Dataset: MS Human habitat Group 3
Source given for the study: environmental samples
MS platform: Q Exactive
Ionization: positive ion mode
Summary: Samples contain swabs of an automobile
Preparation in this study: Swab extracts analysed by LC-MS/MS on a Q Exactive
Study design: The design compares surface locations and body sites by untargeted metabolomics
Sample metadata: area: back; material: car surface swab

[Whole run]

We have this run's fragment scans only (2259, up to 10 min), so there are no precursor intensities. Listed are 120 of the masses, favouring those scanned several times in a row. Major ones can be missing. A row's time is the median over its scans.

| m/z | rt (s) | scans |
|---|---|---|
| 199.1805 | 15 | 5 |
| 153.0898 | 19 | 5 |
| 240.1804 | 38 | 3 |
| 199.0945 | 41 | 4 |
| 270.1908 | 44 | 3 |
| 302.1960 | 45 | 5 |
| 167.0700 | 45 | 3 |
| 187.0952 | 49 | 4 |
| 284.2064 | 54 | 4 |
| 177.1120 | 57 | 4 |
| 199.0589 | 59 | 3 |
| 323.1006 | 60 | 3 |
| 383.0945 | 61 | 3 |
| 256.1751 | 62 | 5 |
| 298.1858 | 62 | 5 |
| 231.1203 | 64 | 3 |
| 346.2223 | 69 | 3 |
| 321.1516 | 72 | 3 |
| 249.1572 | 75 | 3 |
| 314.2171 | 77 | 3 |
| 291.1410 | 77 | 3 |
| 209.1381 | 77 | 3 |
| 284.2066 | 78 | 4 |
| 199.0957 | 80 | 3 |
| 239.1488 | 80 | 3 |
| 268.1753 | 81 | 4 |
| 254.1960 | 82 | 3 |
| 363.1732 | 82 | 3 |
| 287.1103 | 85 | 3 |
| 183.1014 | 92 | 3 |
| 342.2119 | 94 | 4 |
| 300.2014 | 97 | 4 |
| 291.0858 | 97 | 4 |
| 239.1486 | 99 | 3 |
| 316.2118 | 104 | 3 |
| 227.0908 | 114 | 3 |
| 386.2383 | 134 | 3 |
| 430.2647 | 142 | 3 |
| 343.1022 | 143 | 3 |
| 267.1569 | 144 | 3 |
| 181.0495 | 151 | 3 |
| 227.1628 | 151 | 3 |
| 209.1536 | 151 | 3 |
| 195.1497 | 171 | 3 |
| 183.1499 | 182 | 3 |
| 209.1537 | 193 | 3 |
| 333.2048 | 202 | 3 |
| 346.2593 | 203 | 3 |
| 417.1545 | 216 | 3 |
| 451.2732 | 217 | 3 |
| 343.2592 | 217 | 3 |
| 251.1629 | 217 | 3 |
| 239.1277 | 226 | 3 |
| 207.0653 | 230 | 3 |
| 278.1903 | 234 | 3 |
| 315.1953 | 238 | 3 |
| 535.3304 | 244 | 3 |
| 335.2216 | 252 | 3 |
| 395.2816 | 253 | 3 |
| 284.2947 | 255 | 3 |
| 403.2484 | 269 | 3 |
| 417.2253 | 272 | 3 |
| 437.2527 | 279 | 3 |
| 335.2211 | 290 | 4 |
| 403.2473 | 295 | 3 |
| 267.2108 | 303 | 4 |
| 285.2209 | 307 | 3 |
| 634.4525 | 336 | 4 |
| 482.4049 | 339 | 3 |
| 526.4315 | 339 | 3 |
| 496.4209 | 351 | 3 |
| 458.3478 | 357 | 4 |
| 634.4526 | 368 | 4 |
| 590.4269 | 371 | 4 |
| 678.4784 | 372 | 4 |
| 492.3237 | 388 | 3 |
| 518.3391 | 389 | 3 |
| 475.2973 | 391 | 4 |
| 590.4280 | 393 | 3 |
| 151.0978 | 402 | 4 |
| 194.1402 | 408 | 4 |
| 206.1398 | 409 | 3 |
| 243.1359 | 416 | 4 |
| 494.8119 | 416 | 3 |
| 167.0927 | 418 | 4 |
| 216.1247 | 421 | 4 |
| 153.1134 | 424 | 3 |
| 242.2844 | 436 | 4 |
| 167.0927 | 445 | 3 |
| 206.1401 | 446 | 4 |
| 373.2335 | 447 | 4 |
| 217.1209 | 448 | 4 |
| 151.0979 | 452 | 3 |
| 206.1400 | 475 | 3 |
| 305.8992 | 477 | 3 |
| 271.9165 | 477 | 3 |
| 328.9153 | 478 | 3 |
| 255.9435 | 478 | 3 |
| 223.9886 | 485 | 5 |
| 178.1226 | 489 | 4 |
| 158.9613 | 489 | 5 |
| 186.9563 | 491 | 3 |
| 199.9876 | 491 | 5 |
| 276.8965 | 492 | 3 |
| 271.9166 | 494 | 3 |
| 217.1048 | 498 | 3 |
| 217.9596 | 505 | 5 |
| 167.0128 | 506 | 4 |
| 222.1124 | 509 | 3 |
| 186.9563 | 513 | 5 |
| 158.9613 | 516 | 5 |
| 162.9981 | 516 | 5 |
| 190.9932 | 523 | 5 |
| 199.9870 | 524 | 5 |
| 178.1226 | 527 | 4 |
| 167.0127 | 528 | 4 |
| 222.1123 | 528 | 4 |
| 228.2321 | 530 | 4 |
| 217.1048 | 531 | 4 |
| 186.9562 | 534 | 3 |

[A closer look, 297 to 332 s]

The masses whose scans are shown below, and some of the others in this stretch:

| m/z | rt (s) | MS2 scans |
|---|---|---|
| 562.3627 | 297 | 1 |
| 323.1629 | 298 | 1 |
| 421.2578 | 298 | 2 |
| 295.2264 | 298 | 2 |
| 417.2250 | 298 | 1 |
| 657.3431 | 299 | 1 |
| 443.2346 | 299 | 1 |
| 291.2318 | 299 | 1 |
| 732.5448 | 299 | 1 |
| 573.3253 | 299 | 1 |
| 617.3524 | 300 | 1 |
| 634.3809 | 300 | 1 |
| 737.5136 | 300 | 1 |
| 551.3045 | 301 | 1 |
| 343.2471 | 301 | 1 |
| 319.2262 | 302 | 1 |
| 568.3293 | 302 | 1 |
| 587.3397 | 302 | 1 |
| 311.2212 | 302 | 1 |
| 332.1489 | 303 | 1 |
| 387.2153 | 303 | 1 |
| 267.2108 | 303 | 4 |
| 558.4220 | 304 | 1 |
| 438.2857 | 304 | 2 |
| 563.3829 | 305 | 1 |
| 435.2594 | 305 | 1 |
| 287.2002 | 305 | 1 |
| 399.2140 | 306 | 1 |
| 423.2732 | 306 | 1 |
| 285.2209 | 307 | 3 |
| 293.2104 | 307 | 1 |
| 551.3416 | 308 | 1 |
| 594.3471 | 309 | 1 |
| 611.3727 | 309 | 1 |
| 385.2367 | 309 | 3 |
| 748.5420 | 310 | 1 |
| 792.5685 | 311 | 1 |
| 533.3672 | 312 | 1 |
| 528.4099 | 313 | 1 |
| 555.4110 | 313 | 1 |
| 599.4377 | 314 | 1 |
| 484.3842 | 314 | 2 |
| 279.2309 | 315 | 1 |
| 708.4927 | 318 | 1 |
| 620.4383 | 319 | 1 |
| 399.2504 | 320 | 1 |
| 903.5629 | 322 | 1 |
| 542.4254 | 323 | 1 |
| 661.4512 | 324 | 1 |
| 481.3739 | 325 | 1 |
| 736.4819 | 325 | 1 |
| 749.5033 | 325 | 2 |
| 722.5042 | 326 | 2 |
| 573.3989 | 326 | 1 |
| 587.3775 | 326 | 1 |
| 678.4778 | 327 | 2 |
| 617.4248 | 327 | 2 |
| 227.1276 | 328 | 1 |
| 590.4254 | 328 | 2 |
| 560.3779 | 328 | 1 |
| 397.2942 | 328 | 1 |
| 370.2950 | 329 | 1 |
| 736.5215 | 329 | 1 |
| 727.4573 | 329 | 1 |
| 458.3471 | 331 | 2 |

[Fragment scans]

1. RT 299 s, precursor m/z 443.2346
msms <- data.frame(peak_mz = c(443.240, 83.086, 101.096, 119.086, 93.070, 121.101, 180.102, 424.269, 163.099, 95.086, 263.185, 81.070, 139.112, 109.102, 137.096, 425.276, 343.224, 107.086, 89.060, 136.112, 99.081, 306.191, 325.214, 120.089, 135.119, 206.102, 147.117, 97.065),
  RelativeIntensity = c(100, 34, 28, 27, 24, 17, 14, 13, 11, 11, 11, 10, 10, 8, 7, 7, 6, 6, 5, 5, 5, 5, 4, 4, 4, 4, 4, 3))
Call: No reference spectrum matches. No confident formula. By mass alone: 147.117 C11H15+, 136.112 C9H14N+, 121.101 C9H13+, 119.086 C9H11+, 109.102 C8H13+, 107.086 C8H11+, 101.096 C6H13O+, 99.081 C6H11O+, 97.065 C6H9O+, 95.086 C7H11+, 93.070 C7H9+, 89.060 C4H9O2+, 83.086 C6H11+, 81.070 C6H9+. Often a marker: 89.060 (polyethylene glycol unit); isomers are possible.

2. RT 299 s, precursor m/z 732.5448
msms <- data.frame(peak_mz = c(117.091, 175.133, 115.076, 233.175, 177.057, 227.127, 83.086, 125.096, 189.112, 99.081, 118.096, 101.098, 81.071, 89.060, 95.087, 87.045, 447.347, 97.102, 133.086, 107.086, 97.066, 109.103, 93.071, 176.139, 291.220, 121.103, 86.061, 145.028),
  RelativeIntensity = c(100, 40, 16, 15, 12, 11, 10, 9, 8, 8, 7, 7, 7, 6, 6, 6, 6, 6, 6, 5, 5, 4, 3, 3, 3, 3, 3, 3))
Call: Tentatively PPG (12), CC(O)COC(C)COC(C)COC(C)COC(C)COC(C)COC(C)COC(C)COC(C)COC(C)COC(C)COC(C)CO (C36H74O13, [M+NH4]+).
Peaks:
  m/z 83.086 C6H11+
  m/z 87.045 C4H7O2+
  m/z 89.060 C4H9O2+
  m/z 97.102 C7H13+
  m/z 99.081 C6H11O+
  m/z 107.086 C8H11+
  m/z 115.076 C6H11O2+
  m/z 117.091 C6H13O2+
  m/z 125.096 C8H13O+
  m/z 175.133 C9H19O3+
  m/z 177.057 C13H7N+•
  m/z 189.112 C9H17O4+
  m/z 227.127 C12H19O4+
  m/z 233.175 C12H25O4+
Possible structures for C36H74O13 [M+NH4]+ (probability):
  PPG (12), CC(O)COC(C)COC(C)COC(C)COC(C)COC(C)COC(C)COC(C)COC(C)COC(C)COC(C)COC(C)CO, p=69%
  OCCCOCCCOCCCOCCCOCCCOCCCOCCCOCCCOCCCOCCCOCCCOCCCO, p=5%
  not listed, p=26%

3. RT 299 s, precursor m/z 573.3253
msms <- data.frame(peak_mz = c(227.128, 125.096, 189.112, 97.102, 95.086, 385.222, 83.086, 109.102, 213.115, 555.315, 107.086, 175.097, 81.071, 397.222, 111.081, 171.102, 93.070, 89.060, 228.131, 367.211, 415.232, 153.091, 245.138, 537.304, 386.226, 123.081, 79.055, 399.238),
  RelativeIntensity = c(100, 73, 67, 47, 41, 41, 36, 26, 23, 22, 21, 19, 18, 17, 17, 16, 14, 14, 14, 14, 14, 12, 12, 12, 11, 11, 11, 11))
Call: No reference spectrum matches. Tentative formulas, best first: C29H49O11+, score 0.87. Under C29H49O11+: peaks explained: 555.315 C29H47O10+, 537.304 C29H45O9+, 415.232 C21H35O8+, 399.238 C21H35O7+, 397.222 C21H33O7+, 385.222 C20H33O7+, 367.211 C20H31O6+, 245.138 C12H21O5+, 227.128 C12H19O4+, 189.112 C9H17O4+, 175.097 C8H15O4+, 171.102 C9H15O3+, 153.091 C9H13O2+, 125.096 C8H13O+, 123.081 C8H11O+, 111.081 C7H11O+, 109.102 C8H13+, 107.086 C8H11+, 97.102 C7H13+, 95.086 C7H11+, 93.070 C7H9+, 89.060 C4H9O2+, 83.086 C6H11+, 81.071 C6H9+, 79.055 C6H7+. Losses from the precursor: H2O to 555.315, 2 H2O to 537.304.

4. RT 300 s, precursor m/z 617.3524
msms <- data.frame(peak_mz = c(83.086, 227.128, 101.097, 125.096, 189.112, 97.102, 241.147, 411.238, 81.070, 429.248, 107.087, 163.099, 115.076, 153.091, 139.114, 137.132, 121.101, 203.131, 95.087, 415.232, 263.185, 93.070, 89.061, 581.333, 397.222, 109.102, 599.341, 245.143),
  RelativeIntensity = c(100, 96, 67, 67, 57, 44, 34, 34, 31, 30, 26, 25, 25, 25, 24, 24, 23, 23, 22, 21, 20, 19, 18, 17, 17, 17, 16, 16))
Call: Best ion formula, uncertain: C31H53O12+.
Peaks:
  m/z 81.070 C6H9+
  m/z 83.086 C6H11+
  m/z 93.070 C7H9+
  m/z 97.102 C7H13+
  m/z 101.097 C6H13O+
  m/z 109.102 C8H13+
  m/z 115.076 C6H11O2+
  m/z 121.101 C9H13+
  m/z 125.096 C8H13O+
  m/z 137.132 C10H17+
  m/z 153.091 C9H13O2+
  m/z 189.112 C9H17O4+
  m/z 227.128 C12H19O4+
  m/z 263.185 C13H27O5+
  m/z 397.222 C21H33O7+
  m/z 411.238 C22H35O7+
  m/z 415.232 C21H35O8+
  m/z 429.248 C22H37O8+ (C9H16O4 lost)
  m/z 581.333 C31H49O10+ (2 H2O lost)
  m/z 599.341 C31H51O11+ (H2O lost)

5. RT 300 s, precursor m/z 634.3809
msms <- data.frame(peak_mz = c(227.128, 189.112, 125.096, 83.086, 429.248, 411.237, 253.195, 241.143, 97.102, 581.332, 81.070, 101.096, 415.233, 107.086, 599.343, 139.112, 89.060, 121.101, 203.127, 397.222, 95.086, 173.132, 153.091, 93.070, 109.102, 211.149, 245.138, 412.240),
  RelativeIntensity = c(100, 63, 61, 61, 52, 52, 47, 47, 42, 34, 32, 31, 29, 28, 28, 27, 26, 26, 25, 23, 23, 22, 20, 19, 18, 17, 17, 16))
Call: Best ion formula, uncertain: C31H56NO12+.
Peaks:
  m/z 81.070 C6H9+
  m/z 83.086 C6H11+
  m/z 89.060 C4H9O2+
  m/z 93.070 C7H9+
  m/z 95.086 C7H11+
  m/z 97.102 C7H13+
  m/z 101.096 C6H13O+
  m/z 107.086 C8H11+
  m/z 109.102 C8H13+
  m/z 121.101 C9H13+
  m/z 125.096 C8H13O+
  m/z 139.112 C9H15O+
  m/z 153.091 C9H13O2+
  m/z 173.132 C13H17+
  m/z 189.112 C9H17O4+
  m/z 203.127 C10H19O4+
  m/z 211.149 C16H19+
  m/z 227.128 C12H19O4+
  m/z 241.143 C13H21O4+
  m/z 245.138 C12H21O5+
  m/z 253.195 C19H25+
  m/z 397.222 C21H33O7+
  m/z 411.237 C22H35O7+
  m/z 415.233 C21H35O8+
  m/z 429.248 C22H37O8+
  m/z 581.332 C31H49O10+ (2 H2O + NH3 lost)
  m/z 599.343 C31H51O11+ (H2O + NH3 lost)

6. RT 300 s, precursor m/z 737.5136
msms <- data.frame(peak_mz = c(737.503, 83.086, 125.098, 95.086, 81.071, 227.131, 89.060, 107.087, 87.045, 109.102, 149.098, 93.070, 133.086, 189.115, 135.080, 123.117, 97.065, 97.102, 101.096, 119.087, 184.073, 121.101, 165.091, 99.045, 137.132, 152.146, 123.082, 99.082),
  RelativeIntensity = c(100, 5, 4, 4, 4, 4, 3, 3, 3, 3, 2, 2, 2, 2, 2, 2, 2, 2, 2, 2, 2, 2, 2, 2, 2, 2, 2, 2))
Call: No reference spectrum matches. No confident formula. By mass alone: 137.132 C10H17+, 123.117 C9H15+, 121.101 C9H13+, 109.102 C8H13+, 101.096 C6H13O+, 99.045 C5H7O2+, 97.102 C7H13+, 97.065 C6H9O+, 95.086 C7H11+, 93.070 C7H9+, 89.060 C4H9O2+, 87.045 C4H7O2+, 83.086 C6H11+. Often a marker: 89.060 (polyethylene glycol unit); isomers are possible.

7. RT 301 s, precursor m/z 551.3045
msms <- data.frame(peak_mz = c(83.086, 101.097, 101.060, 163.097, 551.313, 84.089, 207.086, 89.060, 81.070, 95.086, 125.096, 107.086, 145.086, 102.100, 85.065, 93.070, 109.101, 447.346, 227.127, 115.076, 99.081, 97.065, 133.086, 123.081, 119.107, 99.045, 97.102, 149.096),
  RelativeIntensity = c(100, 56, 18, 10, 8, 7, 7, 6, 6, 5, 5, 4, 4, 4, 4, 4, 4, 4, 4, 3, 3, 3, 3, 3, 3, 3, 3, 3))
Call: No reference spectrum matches. Tentative formulas, best first: C26H47O12+, score 0.49; C30H47O7S+, score 0.23. By mass alone: 101.097 C6H13O+, 101.060 C5H9O2+, 89.060 C4H9O2+, 83.086 C6H11+, 81.070 C6H9+.

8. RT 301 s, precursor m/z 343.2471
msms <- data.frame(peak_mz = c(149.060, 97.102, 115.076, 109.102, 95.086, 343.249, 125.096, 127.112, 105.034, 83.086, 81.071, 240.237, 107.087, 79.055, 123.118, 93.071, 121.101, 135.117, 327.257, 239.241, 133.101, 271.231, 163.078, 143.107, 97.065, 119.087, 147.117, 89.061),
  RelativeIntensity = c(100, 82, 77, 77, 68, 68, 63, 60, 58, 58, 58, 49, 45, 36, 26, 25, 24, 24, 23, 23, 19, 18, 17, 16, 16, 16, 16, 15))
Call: Likely formula C19H34O5 ([M+H]+, ion C19H35O5+).
Peaks:
  m/z 79.055 C6H7+
  m/z 81.071 C6H9+
  m/z 83.086 C6H11+
  m/z 95.086 C7H11+
  m/z 97.065 C6H9O+
  m/z 97.102 C7H13+
  m/z 105.034 C7H5O+
  m/z 109.102 C8H13+
  m/z 115.076 C6H11O2+
  m/z 121.101 C9H13+
  m/z 125.096 C8H13O+
  m/z 127.112 C8H15O+
  m/z 135.117 C10H15+
  m/z 143.107 C8H15O2+
  m/z 147.117 C11H15+
  m/z 149.060 C9H9O2+
  m/z 343.249 C19H35O5+ (precursor)

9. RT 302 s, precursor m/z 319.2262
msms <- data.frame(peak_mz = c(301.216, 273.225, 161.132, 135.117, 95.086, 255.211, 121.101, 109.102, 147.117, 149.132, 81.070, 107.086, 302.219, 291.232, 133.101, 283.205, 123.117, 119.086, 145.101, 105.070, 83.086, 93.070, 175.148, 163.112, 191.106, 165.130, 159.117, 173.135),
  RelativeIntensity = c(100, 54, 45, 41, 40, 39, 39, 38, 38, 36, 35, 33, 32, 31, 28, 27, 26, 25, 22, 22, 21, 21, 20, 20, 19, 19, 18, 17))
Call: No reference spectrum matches. No confident formula. Losses from the precursor: H2O to 301.216, CO to 291.232, 2 H2O to 283.205, CH2O2 + H2O to 255.211. By mass alone: 161.132 C12H17+, 159.117 C12H15+, 149.132 C11H17+, 147.117 C11H15+, 145.101 C11H13+, 135.117 C10H15+, 123.117 C9H15+, 121.101 C9H13+, 119.086 C9H11+, 109.102 C8H13+, 107.086 C8H11+, 105.070 C8H9+, 95.086 C7H11+, 93.070 C7H9+, 83.086 C6H11+, 81.070 C6H9+.

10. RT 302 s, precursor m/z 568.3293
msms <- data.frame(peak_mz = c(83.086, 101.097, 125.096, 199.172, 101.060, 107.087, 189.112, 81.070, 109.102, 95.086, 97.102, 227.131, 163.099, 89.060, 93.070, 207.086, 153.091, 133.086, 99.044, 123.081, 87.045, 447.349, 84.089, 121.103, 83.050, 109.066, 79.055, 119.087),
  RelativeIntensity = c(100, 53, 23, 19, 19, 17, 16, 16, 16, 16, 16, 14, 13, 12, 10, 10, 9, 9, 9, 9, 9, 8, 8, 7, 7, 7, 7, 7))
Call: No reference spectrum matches. No confident formula. By mass alone: 123.081 C8H11O+, 109.102 C8H13+, 101.097 C6H13O+, 101.060 C5H9O2+, 99.044 C5H7O2+, 97.102 C7H13+, 95.086 C7H11+, 93.070 C7H9+, 89.060 C4H9O2+, 87.045 C4H7O2+, 83.086 C6H11+, 83.050 C5H7O+, 81.070 C6H9+, 79.055 C6H7+.

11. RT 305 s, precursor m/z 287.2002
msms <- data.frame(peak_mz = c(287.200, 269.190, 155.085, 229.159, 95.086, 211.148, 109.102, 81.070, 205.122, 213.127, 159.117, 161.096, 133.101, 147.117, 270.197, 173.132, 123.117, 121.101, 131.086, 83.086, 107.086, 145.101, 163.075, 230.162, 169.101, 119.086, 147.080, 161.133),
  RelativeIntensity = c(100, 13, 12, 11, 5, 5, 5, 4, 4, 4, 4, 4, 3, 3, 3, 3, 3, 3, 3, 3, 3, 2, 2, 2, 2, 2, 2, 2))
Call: The ion is C19H27O2+.
Peaks:
  m/z 81.070 C6H9+
  m/z 83.086 C6H11+
  m/z 95.086 C7H11+ (C12H16O2 lost)
  m/z 107.086 C8H11+ (C11H16O2 lost)
  m/z 109.102 C8H13+ (C11H14O2 lost)
  m/z 119.086 C9H11+ (C10H16O2 lost)
  m/z 121.101 C9H13+ (C10H14O2 lost)
  m/z 123.117 C9H15+ (C10H12O2 lost)
  m/z 131.086 C10H11+ (C9H16O2 lost)
  m/z 145.101 C11H13+ (C8H14O2 lost)
  m/z 147.080 C10H11O+ (C9H16O lost)
  m/z 147.117 C11H15+ (C8H12O2 lost)
  m/z 155.085 C12H11+ (C7H16O2 lost)
  m/z 159.117 C12H15+ (C7H12O2 lost)
  m/z 161.096 C11H13O+ (C8H14O lost)
  m/z 161.133 C12H17+ (C7H10O2 lost)
  m/z 163.075 C10H11O2+ (C9H16 lost)
  m/z 169.101 C13H13+ (C6H14O2 lost)
  m/z 173.132 C13H17+ (C6H10O2 lost)
  m/z 205.122 C13H17O2+ (C6H10 lost)
  m/z 211.148 C16H19+ (C3H8O2 lost)
  m/z 213.127 C15H17O+ (C4H10O lost)
  m/z 229.159 C16H21O+ (C3H6O lost)
  m/z 269.190 C19H25O+ (H2O lost)
  m/z 270.197 C19H26O+•
  m/z 287.200 C19H27O2+ (precursor)

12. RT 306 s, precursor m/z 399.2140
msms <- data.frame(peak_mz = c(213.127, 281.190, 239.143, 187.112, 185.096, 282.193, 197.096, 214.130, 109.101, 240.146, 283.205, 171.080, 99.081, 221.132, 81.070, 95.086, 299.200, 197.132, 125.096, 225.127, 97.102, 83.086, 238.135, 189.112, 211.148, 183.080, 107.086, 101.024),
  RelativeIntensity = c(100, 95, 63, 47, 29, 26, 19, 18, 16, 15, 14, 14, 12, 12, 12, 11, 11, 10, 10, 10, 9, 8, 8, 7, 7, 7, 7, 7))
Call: Likely formula C24H30O5 ([M+H]+, ion C24H31O5+).
Peaks:
  m/z 81.070 C6H9+
  m/z 83.086 C6H11+
  m/z 95.086 C7H11+
  m/z 97.102 C7H13+
  m/z 99.081 C6H11O+
  m/z 101.024 C4H5O3+
  m/z 107.086 C8H11+
  m/z 109.101 C8H13+
  m/z 125.096 C8H13O+
  m/z 171.080 C12H11O+
  m/z 183.080 C13H11O+
  m/z 185.096 C13H13O+
  m/z 187.112 C13H15O+
  m/z 189.112 C9H17O4+
  m/z 197.096 C14H13O+
  m/z 197.132 C15H17+
  m/z 211.148 C16H19+ (C8H12O5 lost)
  m/z 213.127 C15H17O+ (C9H14O4 lost)
  m/z 221.132 C17H17+ (C7H14O5 lost)
  m/z 225.127 C16H17O+ (C8H14O4 lost)
  m/z 239.143 C17H19O+ (C7H12O4 lost)
  m/z 281.190 C20H25O+ (C4H6O4 lost)
  m/z 283.205 C20H27O+ (C4H4O4 lost)
  m/z 299.200 C20H27O2+ (C4H4O3 lost)

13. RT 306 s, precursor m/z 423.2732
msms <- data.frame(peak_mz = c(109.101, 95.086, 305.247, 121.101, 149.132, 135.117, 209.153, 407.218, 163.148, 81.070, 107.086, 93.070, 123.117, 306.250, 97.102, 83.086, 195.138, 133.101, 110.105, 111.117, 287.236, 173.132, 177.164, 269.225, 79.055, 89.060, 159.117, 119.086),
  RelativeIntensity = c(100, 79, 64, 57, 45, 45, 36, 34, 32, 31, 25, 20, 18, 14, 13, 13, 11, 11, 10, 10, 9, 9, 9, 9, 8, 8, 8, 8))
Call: Best ion formula, uncertain: C24H39O6+.
Peaks:
  m/z 79.055 C6H7+
  m/z 81.070 C6H9+
  m/z 83.086 C6H11+
  m/z 93.070 C7H9+
  m/z 95.086 C7H11+
  m/z 97.102 C7H13+
  m/z 107.086 C8H11+
  m/z 109.101 C8H13+
  m/z 111.117 C8H15+
  m/z 119.086 C9H11+
  m/z 121.101 C9H13+
  m/z 123.117 C9H15+
  m/z 135.117 C10H15+
  m/z 149.132 C11H17+
  m/z 159.117 C12H15+
  m/z 163.148 C12H19+
  m/z 173.132 C13H17+
  m/z 177.164 C13H21+
  m/z 195.138 C12H19O2+
  m/z 209.153 C13H21O2+
  m/z 269.225 C20H29+ (C4H10O6 lost)
  m/z 287.236 C20H31O+ (C4H8O5 lost)
  m/z 305.247 C20H33O2+ (C4H6O4 lost)

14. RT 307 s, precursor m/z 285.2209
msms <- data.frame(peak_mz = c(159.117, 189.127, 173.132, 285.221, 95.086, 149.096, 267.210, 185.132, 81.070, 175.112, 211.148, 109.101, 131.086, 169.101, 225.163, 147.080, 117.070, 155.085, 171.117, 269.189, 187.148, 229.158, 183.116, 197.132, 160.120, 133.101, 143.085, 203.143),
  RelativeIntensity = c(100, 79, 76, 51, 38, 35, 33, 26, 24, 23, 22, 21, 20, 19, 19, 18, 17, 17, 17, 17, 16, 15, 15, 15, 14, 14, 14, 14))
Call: The ion is C20H29O+.
Peaks:
  m/z 81.070 C6H9+
  m/z 95.086 C7H11+ (C13H18O lost)
  m/z 109.101 C8H13+ (C12H16O lost)
  m/z 117.070 C9H9+ (C11H20O lost)
  m/z 131.086 C10H11+ (C10H18O lost)
  m/z 143.085 C11H11+ (C9H18O lost)
  m/z 147.080 C10H11O+ (C10H18 lost)
  m/z 149.096 C10H13O+ (C10H16 lost)
  m/z 155.085 C12H11+ (C8H18O lost)
  m/z 159.117 C12H15+ (C8H14O lost)
  m/z 169.101 C13H13+ (C7H16O lost)
  m/z 171.117 C13H15+ (C7H14O lost)
  m/z 173.132 C13H17+ (C7H12O lost)
  m/z 175.112 C12H15O+ (C8H14 lost)
  m/z 183.116 C14H15+ (C6H14O lost)
  m/z 185.132 C14H17+ (C6H12O lost)
  m/z 187.148 C14H19+ (C6H10O lost)
  m/z 189.127 C13H17O+ (C7H12 lost)
  m/z 197.132 C15H17+ (C5H12O lost)
  m/z 203.143 C14H19O+ (C6H10 lost)
  m/z 211.148 C16H19+ (C4H10O lost)
  m/z 225.163 C17H21+ (C3H8O lost)
  m/z 229.158 C16H21O+ (C4H8 lost)
  m/z 267.210 C20H27+ (H2O lost)
  m/z 269.189 C19H25O+ (CH4 lost)
  m/z 285.221 C20H29O+ (precursor)

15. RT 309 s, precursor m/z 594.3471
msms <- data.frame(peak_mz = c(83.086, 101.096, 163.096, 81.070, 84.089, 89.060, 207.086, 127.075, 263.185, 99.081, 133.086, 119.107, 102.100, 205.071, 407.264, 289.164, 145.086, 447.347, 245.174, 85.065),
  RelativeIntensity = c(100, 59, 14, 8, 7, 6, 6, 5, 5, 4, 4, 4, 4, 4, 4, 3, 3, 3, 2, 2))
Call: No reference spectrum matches. Tentative formulas, best first: C28H52NO12+, score 0.48. By mass alone: 101.096 C6H13O+, 89.060 C4H9O2+, 83.086 C6H11+, 81.070 C6H9+.

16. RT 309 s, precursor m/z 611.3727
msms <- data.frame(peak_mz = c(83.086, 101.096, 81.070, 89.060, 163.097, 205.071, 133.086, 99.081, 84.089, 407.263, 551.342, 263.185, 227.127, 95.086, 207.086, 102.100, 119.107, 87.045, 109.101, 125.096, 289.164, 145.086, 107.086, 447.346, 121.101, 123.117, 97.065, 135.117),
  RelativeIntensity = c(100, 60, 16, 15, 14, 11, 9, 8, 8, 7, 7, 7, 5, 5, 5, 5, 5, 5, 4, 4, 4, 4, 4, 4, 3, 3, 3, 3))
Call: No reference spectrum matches. No confident formula. By mass alone: 101.096 C6H13O+, 99.081 C6H11O+, 95.086 C7H11+, 89.060 C4H9O2+, 83.086 C6H11+, 81.070 C6H9+.

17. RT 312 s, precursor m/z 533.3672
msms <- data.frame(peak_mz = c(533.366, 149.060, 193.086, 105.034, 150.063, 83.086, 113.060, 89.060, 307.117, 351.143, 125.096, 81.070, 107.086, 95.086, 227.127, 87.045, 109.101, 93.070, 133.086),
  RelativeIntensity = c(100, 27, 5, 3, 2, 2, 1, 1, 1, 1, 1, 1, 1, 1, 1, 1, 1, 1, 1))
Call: [M+Na]+ of C26H54O9; a weak lead is CCCCCCCCCCOCCOCCOCCOCCOCCOCCOCCOCCO or something close to it. Another ion of the same compound would help confirm this.
Peaks:
  m/z 83.086 C6H11+
  m/z 105.034 C7H5O+
  m/z 113.060 C6H9O2+
  m/z 149.060 C9H9O2+
  m/z 193.086 C11H13O3+
  m/z 533.366 C26H54NaO9+ (precursor)

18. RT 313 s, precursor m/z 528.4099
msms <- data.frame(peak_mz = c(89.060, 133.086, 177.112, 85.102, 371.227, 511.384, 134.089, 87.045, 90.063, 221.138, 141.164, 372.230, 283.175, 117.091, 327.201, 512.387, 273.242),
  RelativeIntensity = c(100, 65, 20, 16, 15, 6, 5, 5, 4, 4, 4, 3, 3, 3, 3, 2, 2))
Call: Comes out with scan 17, and the two masses fit one molecule, C26H54O9, as [M+Na]+ there and [M+NH4]+ here. [M+NH4]+ of C26H54O9; a weak lead is CCCCCCCCCCOCCOCCOCCOCCOCCOCCOCCOCCO or something close to it.
Peaks:
  m/z 85.102 C6H13+
  m/z 87.045 C4H7O2+
  m/z 89.060 C4H9O2+
  m/z 177.112 C8H17O4+
  m/z 371.227 C16H35O9+ (C10H23N lost)
  m/z 511.384 C26H55O9+ (NH3 lost)

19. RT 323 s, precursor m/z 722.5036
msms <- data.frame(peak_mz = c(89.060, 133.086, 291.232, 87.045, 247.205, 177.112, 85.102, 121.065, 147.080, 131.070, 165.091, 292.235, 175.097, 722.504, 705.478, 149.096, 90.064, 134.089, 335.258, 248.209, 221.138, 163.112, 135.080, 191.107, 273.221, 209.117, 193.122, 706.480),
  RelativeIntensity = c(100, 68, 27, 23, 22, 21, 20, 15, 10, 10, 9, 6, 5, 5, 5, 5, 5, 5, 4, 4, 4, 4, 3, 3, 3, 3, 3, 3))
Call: [M+NH4]+ of C37H68O12; a weak lead is CCCCCCCCCc1ccc(OCCOCCOCCOCCOCCOCCOCCOCCOCCOCCOCCO)cc1 or something close to it.
Peaks:
  m/z 85.102 C6H13+
  m/z 87.045 C4H7O2+
  m/z 89.060 C4H9O2+
  m/z 121.065 C8H9O+
  m/z 131.070 C6H11O3+
  m/z 147.080 C10H11O+
  m/z 149.096 C10H13O+
  m/z 165.091 C10H13O2+
  m/z 175.097 C8H15O4+
  m/z 177.112 C8H17O4+
  m/z 247.205 C17H27O+
  m/z 291.232 C19H31O2+
  m/z 335.258 C21H35O3+
  m/z 705.478 C37H69O12+ (NH3 lost)
  m/z 722.504 C37H72NO12+ (precursor)
Possible structures for C37H68O12 [M+NH4]+ (probability):
  CCCCCCCCCc1ccc(OCCOCCOCCOCCOCCOCCOCCOCCOCCOCCOCCO)cc1, p=37%
  CCCCCCC(C)(C)c1ccc(OCCOCCOCCOCCOCCOCCOCCOCCOCCOCCOCCO)cc1, p=11%
  CCC(C)CCC(CC)c1ccc(OCCOCCOCCOCCOCCOCCOCCOCCOCCOCCOCCO)cc1, p=6%
  not listed, p=46%

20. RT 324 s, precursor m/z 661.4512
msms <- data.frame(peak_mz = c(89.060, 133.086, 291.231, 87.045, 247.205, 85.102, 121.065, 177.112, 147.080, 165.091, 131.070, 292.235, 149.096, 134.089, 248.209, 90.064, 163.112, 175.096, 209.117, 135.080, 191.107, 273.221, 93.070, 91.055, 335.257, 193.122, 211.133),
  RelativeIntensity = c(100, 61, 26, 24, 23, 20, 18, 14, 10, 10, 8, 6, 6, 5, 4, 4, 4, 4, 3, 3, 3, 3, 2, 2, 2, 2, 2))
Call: [M+H]+ of C35H64O11; a weak lead is CCCCCCCCCc1ccc(OCCOCCOCCOCCOCCOCCOCCOCCOCCOCCO)cc1 or something close to it.
Peaks:
  m/z 85.102 C6H13+
  m/z 87.045 C4H7O2+
  m/z 89.060 C4H9O2+
  m/z 121.065 C8H9O+
  m/z 131.070 C6H11O3+
  m/z 147.080 C10H11O+
  m/z 149.096 C10H13O+
  m/z 163.112 C11H15O+
  m/z 165.091 C10H13O2+
  m/z 177.112 C8H17O4+
  m/z 247.205 C17H27O+
  m/z 291.231 C19H31O2+
Possible structures for C35H64O11 [M+H]+ (probability):
  CCCCCCCCCc1ccc(OCCOCCOCCOCCOCCOCCOCCOCCOCCOCCO)cc1, p=28%
  CC(C)C(C)CC(C)(C)c1ccc(OCCOCCOCCOCCOCCOCCOCCOCCOCCOCCO)cc1, p=7%
  CCCCCCC(C)(C)c1ccc(OCCOCCOCCOCCOCCOCCOCCOCCOCCOCCO)cc1, p=3%
  CCC(C)CCC(CC)c1ccc(OCCOCCOCCOCCOCCOCCOCCOCCOCCOCCO)cc1, p=3%
  CC(C)CCCCCCc1ccc(OCCOCCOCCOCCOCCOCCOCCOCCOCCOCCO)cc1, p=3%
  not listed, p=56%

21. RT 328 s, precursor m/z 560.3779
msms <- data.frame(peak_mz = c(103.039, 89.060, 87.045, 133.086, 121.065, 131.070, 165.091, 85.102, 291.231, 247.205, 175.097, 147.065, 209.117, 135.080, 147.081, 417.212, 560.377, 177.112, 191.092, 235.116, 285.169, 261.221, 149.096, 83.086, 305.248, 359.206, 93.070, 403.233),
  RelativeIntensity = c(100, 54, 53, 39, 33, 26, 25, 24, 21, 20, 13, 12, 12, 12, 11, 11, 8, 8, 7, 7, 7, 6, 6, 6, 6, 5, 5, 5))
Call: [M+NH4]+ of C29H50O9; a weak lead is CCCCCCCCCc1ccc(OCCOCCOCCOCCOCCOCCOCC(=O)O)cc1 or something close to it.
Peaks:
  m/z 83.086 C6H11+
  m/z 85.102 C6H13+
  m/z 87.045 C4H7O2+
  m/z 89.060 C4H9O2+
  m/z 93.070 C7H9+
  m/z 103.039 C4H7O3+
  m/z 121.065 C8H9O+
  m/z 131.070 C6H11O3+
  m/z 135.080 C9H11O+
  m/z 147.065 C6H11O4+
  m/z 147.081 C10H11O+
  m/z 149.096 C10H13O+
  m/z 165.091 C10H13O2+
  m/z 175.097 C8H15O4+
  m/z 177.112 C8H17O4+
  m/z 191.092 C8H15O5+
  m/z 209.117 C12H17O3+
  m/z 247.205 C17H27O+
  m/z 261.221 C18H29O+
  m/z 285.169 C15H25O5+
  m/z 291.231 C19H31O2+
  m/z 305.248 C20H33O2+
  m/z 359.206 C18H31O7+
  m/z 403.233 C20H35O8+ (C9H19NO lost)
  m/z 417.212 C20H33O9+ (C9H21N lost)
  m/z 560.377 C29H54NO9+ (precursor)
Possible structures for C29H50O9 [M+NH4]+ (probability):
  CCCCCCCCCc1ccc(OCCOCCOCCOCCOCCOCCOCC(=O)O)cc1, p=36%
  CCC(C)CCC(CC)c1ccc(OCCOCCOCCOCCOCCOCCOCC(=O)O)cc1, p=8%
  not listed, p=56%

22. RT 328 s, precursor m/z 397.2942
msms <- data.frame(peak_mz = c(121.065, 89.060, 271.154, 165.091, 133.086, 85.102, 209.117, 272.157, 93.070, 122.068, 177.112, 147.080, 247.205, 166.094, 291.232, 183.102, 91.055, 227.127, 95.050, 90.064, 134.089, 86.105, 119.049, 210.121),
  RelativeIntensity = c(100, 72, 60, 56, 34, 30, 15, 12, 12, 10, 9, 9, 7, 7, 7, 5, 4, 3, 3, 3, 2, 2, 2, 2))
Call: Likely formula C23H40O5 ([M+H]+, ion C23H41O5+).
Peaks:
  m/z 85.102 C6H13+
  m/z 93.070 C7H9+
  m/z 121.065 C8H9O+
  m/z 147.080 C10H11O+
  m/z 165.091 C10H13O2+
  m/z 183.102 C10H15O3+
  m/z 209.117 C12H17O3+ (C11H24O2 lost)
  m/z 247.205 C17H27O+ (C6H14O4 lost)
  m/z 271.154 C14H23O5+ (C9H18 lost)
  m/z 291.232 C19H31O2+ (C4H10O3 lost)
Possible structures for C23H40O5 [M+H]+ (probability):
  CCCCCCC(C)(C)c1ccc(OCCOCCOCCOCCO)cc1, p=25%
  nonoxynol 4, CCCCCCCCCc1ccc(OCCOCCOCCOCCO)cc1, p=19%
  not listed, p=56%

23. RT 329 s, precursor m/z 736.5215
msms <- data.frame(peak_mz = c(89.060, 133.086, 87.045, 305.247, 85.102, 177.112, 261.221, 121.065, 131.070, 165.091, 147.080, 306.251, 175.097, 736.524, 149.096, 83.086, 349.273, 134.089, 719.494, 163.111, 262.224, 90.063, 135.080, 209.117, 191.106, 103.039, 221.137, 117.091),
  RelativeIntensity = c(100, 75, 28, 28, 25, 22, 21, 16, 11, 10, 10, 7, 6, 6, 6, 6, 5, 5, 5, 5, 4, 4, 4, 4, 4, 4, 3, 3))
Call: Likely formula C38H70O12 ([M+NH4]+, ion C38H74NO12+).
Peaks:
  m/z 83.086 C6H11+
  m/z 85.102 C6H13+
  m/z 87.045 C4H7O2+
  m/z 89.060 C4H9O2+
  m/z 121.065 C8H9O+
  m/z 131.070 C6H11O3+
  m/z 147.080 C10H11O+
  m/z 149.096 C10H13O+
  m/z 163.111 C11H15O+
  m/z 165.091 C10H13O2+
  m/z 175.097 C8H15O4+
  m/z 177.112 C8H17O4+
  m/z 261.221 C18H29O+
  m/z 305.247 C20H33O2+
  m/z 349.273 C22H37O3+
  m/z 719.494 C38H71O12+ (NH3 lost)
  m/z 736.524 C38H74NO12+ (precursor)
Possible structures for C38H70O12 [M+NH4]+ (probability):
  CCCCCCCCCCc1ccc(OCCOCCOCCOCCOCCOCCOCCOCCOCCOCCOCCO)cc1 (in silico), p=12%
  not listed, p=88%

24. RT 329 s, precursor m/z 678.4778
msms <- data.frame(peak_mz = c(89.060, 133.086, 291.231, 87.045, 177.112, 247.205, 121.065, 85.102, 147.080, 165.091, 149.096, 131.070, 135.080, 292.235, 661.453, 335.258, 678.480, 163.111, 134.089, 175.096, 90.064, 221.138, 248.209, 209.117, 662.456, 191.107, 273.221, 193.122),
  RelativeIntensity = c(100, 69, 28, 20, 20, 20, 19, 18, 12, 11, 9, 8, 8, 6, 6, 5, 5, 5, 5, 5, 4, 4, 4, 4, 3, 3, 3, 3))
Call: Appears at about the same time as scan 20, and together they fit one molecule, C35H64O11, as [M+H]+ there and [M+NH4]+ here. [M+NH4]+ of C35H64O11; a weak lead is CCCCCCCCCc1ccc(OCCOCCOCCOCCOCCOCCOCCOCCOCCOCCO)cc1 or something close to it. Class: Phenol ethers.
Peaks:
  m/z 85.102 C6H13+
  m/z 87.045 C4H7O2+
  m/z 89.060 C4H9O2+
  m/z 121.065 C8H9O+
  m/z 131.070 C6H11O3+
  m/z 135.080 C9H11O+
  m/z 147.080 C10H11O+
  m/z 149.096 C10H13O+
  m/z 163.111 C11H15O+
  m/z 165.091 C10H13O2+
  m/z 175.096 C8H15O4+
  m/z 177.112 C8H17O4+
  m/z 247.205 C17H27O+
  m/z 291.231 C19H31O2+
  m/z 335.258 C21H35O3+
  m/z 661.453 C35H65O11+ (NH3 lost)
  m/z 678.480 C35H68NO11+ (precursor)
Possible structures for C35H64O11 [M+NH4]+ (probability):
  CCCCCCCCCc1ccc(OCCOCCOCCOCCOCCOCCOCCOCCOCCOCCO)cc1, p=18%
  CCCCCCC(C)(C)c1ccc(OCCOCCOCCOCCOCCOCCOCCOCCOCCOCCO)cc1, p=14%
  CC(C)CC(C)CC(C)c1ccc(OCCOCCOCCOCCOCCOCCOCCOCCOCCOCCO)cc1, p=6%
  not listed, p=62%

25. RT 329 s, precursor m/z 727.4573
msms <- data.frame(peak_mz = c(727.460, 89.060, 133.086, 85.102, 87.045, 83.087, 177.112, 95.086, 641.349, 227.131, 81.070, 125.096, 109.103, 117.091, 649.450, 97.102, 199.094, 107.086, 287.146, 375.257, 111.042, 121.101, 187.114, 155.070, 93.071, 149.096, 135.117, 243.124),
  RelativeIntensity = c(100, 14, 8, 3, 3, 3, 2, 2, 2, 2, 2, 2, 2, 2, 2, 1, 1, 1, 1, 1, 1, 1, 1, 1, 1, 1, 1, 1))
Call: Appears at about the same time as scan 19, and together they fit one molecule, C37H68O12, as [M+NH4]+ there and [M+Na]+ here. [M+Na]+ of C37H68O12; a weak lead is CCCCCCCCCc1ccc(OCCOCCOCCOCCOCCOCCOCCOCCOCCOCCOCCO)cc1 or something close to it. Another ion of the same compound would help confirm this.
Peaks:
  m/z 81.070 C6H9+
  m/z 85.102 C6H13+
  m/z 87.045 C4H7O2+
  m/z 89.060 C4H9O2+
  m/z 95.086 C7H11+
  m/z 97.102 C7H13+
  m/z 107.086 C8H11+
  m/z 111.042 C4H8NaO2+
  m/z 117.091 C6H13O2+
  m/z 121.101 C9H13+
  m/z 125.096 C8H13O+
  m/z 135.117 C10H15+
  m/z 149.096 C10H13O+
  m/z 155.070 C8H11O3+
  m/z 177.112 C8H17O4+
  m/z 199.094 C8H16NaO4+
  m/z 243.124 C12H19O5+
  m/z 287.146 C12H24NaO6+
  m/z 641.349 C31H54NaO12+ (C6H14 lost)
  m/z 727.460 C37H68NaO12+ (precursor)

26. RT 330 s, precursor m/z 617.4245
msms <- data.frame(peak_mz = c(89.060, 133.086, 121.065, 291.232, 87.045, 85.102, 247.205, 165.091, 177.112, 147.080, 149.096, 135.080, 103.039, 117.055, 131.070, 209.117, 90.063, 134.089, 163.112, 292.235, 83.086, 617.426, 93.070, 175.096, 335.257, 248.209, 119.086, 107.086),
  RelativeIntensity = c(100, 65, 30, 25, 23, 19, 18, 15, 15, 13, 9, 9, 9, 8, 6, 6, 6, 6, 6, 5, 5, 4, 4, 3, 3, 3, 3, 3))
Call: Likely Nonoxynol-9, CCCCCCCCCc1ccc(OCCOCCOCCOCCOCCOCCOCCOCCOCCO)cc1 (C33H60O10, [M+H]+).
Peaks:
  m/z 83.086 C6H11+
  m/z 85.102 C6H13+ (piece *CCCCCC)
  m/z 87.045 C4H7O2+
  m/z 89.060 C4H9O2+ (piece *CCOCCO)
  m/z 93.070 C7H9+
  m/z 103.039 C4H7O3+
  m/z 117.055 C5H9O3+
  m/z 121.065 C8H9O+
  m/z 131.070 C6H11O3+
  m/z 135.080 C9H11O+
  m/z 147.080 C10H11O+
  m/z 149.096 C10H13O+
  m/z 163.112 C11H15O+
  m/z 165.091 C10H13O2+
  m/z 177.112 C8H17O4+ (piece *CCOCCOCCOCCO)
  m/z 209.117 C12H17O3+
  m/z 247.205 C17H27O+ (piece *CCOc1ccc(CCCCCCCCC)cc1)
  m/z 291.232 C19H31O2+ (piece *CCOCCOc1ccc(CCCCCCCCC)cc1)
  m/z 617.426 C33H61O10+ (precursor)
Possible structures for C33H60O10 [M+H]+ (probability):
  Nonoxynol-9, CCCCCCCCCc1ccc(OCCOCCOCCOCCOCCOCCOCCOCCOCCO)cc1, p=72%
  CCC(C)CC(C)(CC)c1ccc(OCCOCCOCCOCCOCCOCCOCCOCCOCCO)cc1, p=4%
  not listed, p=24%

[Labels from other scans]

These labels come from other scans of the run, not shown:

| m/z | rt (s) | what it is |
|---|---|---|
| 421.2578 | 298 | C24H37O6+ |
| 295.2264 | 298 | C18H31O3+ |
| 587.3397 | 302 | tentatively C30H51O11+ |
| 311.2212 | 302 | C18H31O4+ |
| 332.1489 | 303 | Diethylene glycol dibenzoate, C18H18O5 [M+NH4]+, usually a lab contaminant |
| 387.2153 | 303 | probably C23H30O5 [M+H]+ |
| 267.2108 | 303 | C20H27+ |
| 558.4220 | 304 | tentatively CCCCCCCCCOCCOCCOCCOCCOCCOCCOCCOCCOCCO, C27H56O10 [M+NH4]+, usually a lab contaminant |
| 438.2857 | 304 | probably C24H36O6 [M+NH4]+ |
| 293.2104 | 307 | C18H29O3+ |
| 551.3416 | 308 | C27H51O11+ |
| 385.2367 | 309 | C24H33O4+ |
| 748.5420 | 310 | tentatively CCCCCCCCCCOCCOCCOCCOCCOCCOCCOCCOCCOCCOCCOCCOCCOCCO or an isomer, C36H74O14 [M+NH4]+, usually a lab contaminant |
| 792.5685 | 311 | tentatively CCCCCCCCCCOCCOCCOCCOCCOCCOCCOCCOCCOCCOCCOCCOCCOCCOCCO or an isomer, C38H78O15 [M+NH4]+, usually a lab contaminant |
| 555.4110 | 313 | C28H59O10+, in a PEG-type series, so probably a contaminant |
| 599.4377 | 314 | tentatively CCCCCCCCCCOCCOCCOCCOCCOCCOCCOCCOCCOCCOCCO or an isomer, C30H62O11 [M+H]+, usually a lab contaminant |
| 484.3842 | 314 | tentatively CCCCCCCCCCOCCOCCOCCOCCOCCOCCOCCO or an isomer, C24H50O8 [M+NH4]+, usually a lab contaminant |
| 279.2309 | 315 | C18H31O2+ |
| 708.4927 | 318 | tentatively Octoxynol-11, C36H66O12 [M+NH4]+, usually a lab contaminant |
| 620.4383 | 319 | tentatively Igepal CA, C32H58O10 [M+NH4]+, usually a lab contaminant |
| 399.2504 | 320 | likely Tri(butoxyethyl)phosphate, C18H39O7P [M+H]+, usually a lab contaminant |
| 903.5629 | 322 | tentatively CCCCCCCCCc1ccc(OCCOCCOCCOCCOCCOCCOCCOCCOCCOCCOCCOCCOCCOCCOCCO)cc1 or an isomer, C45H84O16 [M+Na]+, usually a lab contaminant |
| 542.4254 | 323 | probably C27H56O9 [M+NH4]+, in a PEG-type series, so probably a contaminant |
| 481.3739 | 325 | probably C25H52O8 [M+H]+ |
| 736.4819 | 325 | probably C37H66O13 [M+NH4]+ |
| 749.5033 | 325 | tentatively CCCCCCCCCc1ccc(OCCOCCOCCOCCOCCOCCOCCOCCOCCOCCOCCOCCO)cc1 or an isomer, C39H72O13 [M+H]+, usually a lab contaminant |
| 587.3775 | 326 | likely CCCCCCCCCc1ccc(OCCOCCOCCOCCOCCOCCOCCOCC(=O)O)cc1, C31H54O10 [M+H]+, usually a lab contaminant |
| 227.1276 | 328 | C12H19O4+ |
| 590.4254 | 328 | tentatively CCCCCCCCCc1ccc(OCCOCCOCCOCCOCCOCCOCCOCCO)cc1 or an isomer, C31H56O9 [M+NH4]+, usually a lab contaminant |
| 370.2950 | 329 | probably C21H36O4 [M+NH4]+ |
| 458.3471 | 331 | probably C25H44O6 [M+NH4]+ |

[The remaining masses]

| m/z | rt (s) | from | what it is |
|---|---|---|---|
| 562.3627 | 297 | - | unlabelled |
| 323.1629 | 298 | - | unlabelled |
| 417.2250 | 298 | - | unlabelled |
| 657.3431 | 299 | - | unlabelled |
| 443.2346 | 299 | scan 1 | unlabelled |
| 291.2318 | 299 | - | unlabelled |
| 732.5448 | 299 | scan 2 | tentatively PPG (12), C36H74O13 [M+NH4]+, usually a lab contaminant |
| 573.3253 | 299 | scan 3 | unlabelled |
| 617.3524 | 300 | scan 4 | tentatively C31H53O12+ |
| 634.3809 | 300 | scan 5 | tentatively C31H56NO12+ |
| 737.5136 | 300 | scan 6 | unlabelled |
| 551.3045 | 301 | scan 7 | unlabelled |
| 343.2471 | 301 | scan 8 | probably C19H34O5 [M+H]+ |
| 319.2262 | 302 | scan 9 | unlabelled |
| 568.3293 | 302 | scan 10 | unlabelled |
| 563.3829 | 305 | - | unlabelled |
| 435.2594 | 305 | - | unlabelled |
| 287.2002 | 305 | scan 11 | C19H27O2+ |
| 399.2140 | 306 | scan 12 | probably C24H30O5 [M+H]+ |
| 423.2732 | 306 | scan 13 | tentatively C24H39O6+ |
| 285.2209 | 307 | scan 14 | C20H29O+ |
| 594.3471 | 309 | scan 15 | unlabelled |
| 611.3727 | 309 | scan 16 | unlabelled |
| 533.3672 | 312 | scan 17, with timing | probably [M+Na]+ of the molecule that gives 528.4099 (tentatively CCCCCCCCCCOCCOCCOCCOCCOCCOCCOCCOCCO or an isomer), usually a lab contaminant |
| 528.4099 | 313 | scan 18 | tentatively CCCCCCCCCCOCCOCCOCCOCCOCCOCCOCCOCCO or an isomer, C26H54O9 [M+NH4]+, usually a lab contaminant |
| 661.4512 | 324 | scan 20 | tentatively CCCCCCCCCc1ccc(OCCOCCOCCOCCOCCOCCOCCOCCOCCOCCO)cc1 or an isomer, C35H64O11 [M+H]+, usually a lab contaminant |
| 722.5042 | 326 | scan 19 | tentatively CCCCCCCCCc1ccc(OCCOCCOCCOCCOCCOCCOCCOCCOCCOCCOCCO)cc1 or an isomer, C37H68O12 [M+NH4]+, usually a lab contaminant |
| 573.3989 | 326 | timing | probably [M+H]+ of the molecule that gives 590.4254 (tentatively CCCCCCCCCc1ccc(OCCOCCOCCOCCOCCOCCOCCOCCO)cc1 or an isomer), usually a lab contaminant |
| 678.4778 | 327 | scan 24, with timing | probably [M+NH4]+ of the molecule that gives 661.4512 (C35H64O11), usually a lab contaminant |
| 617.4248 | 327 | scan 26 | likely Nonoxynol-9, C33H60O10 [M+H]+, usually a lab contaminant |
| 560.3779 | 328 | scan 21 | tentatively CCCCCCCCCc1ccc(OCCOCCOCCOCCOCCOCCOCC(=O)O)cc1 or an isomer, C29H50O9 [M+NH4]+, usually a lab contaminant |
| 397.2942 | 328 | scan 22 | probably C23H40O5 [M+H]+, in a PEG-type series, so probably a contaminant |
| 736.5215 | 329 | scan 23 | probably C38H70O12 [M+NH4]+, in a PEG-type series, so probably a contaminant |
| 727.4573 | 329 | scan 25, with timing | probably [M+Na]+ of the molecule that gives 722.5042 (C37H68O12), usually a lab contaminant |

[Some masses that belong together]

- At 313 s, 2 masses probably come from one molecule, tentatively CCCCCCCCCCOCCOCCOCCOCCOCCOCCOCCOCCO or an isomer (C26H54O9), usually a lab contaminant: 528.4099 [M+NH4]+ and 533.3672 [M+Na]+.
- At 324 s, 2 masses probably come from one molecule, tentatively CCCCCCCCCc1ccc(OCCOCCOCCOCCOCCOCCOCCOCCOCCOCCO)cc1 or an isomer (C35H64O11), usually a lab contaminant: 661.4512 [M+H]+ and 678.4778 [M+NH4]+.
- At 326 s, 2 masses probably come from one molecule, tentatively CCCCCCCCCc1ccc(OCCOCCOCCOCCOCCOCCOCCOCCOCCOCCOCCO)cc1 or an isomer (C37H68O12), usually a lab contaminant: 722.5042 [M+NH4]+ and 727.4573 [M+Na]+.
- At 328 s, 2 masses probably come from one molecule, tentatively CCCCCCCCCc1ccc(OCCOCCOCCOCCOCCOCCOCCOCCO)cc1 or an isomer (C31H56O9), usually a lab contaminant: 590.4254 [M+NH4]+ and 573.3989 [M+H]+.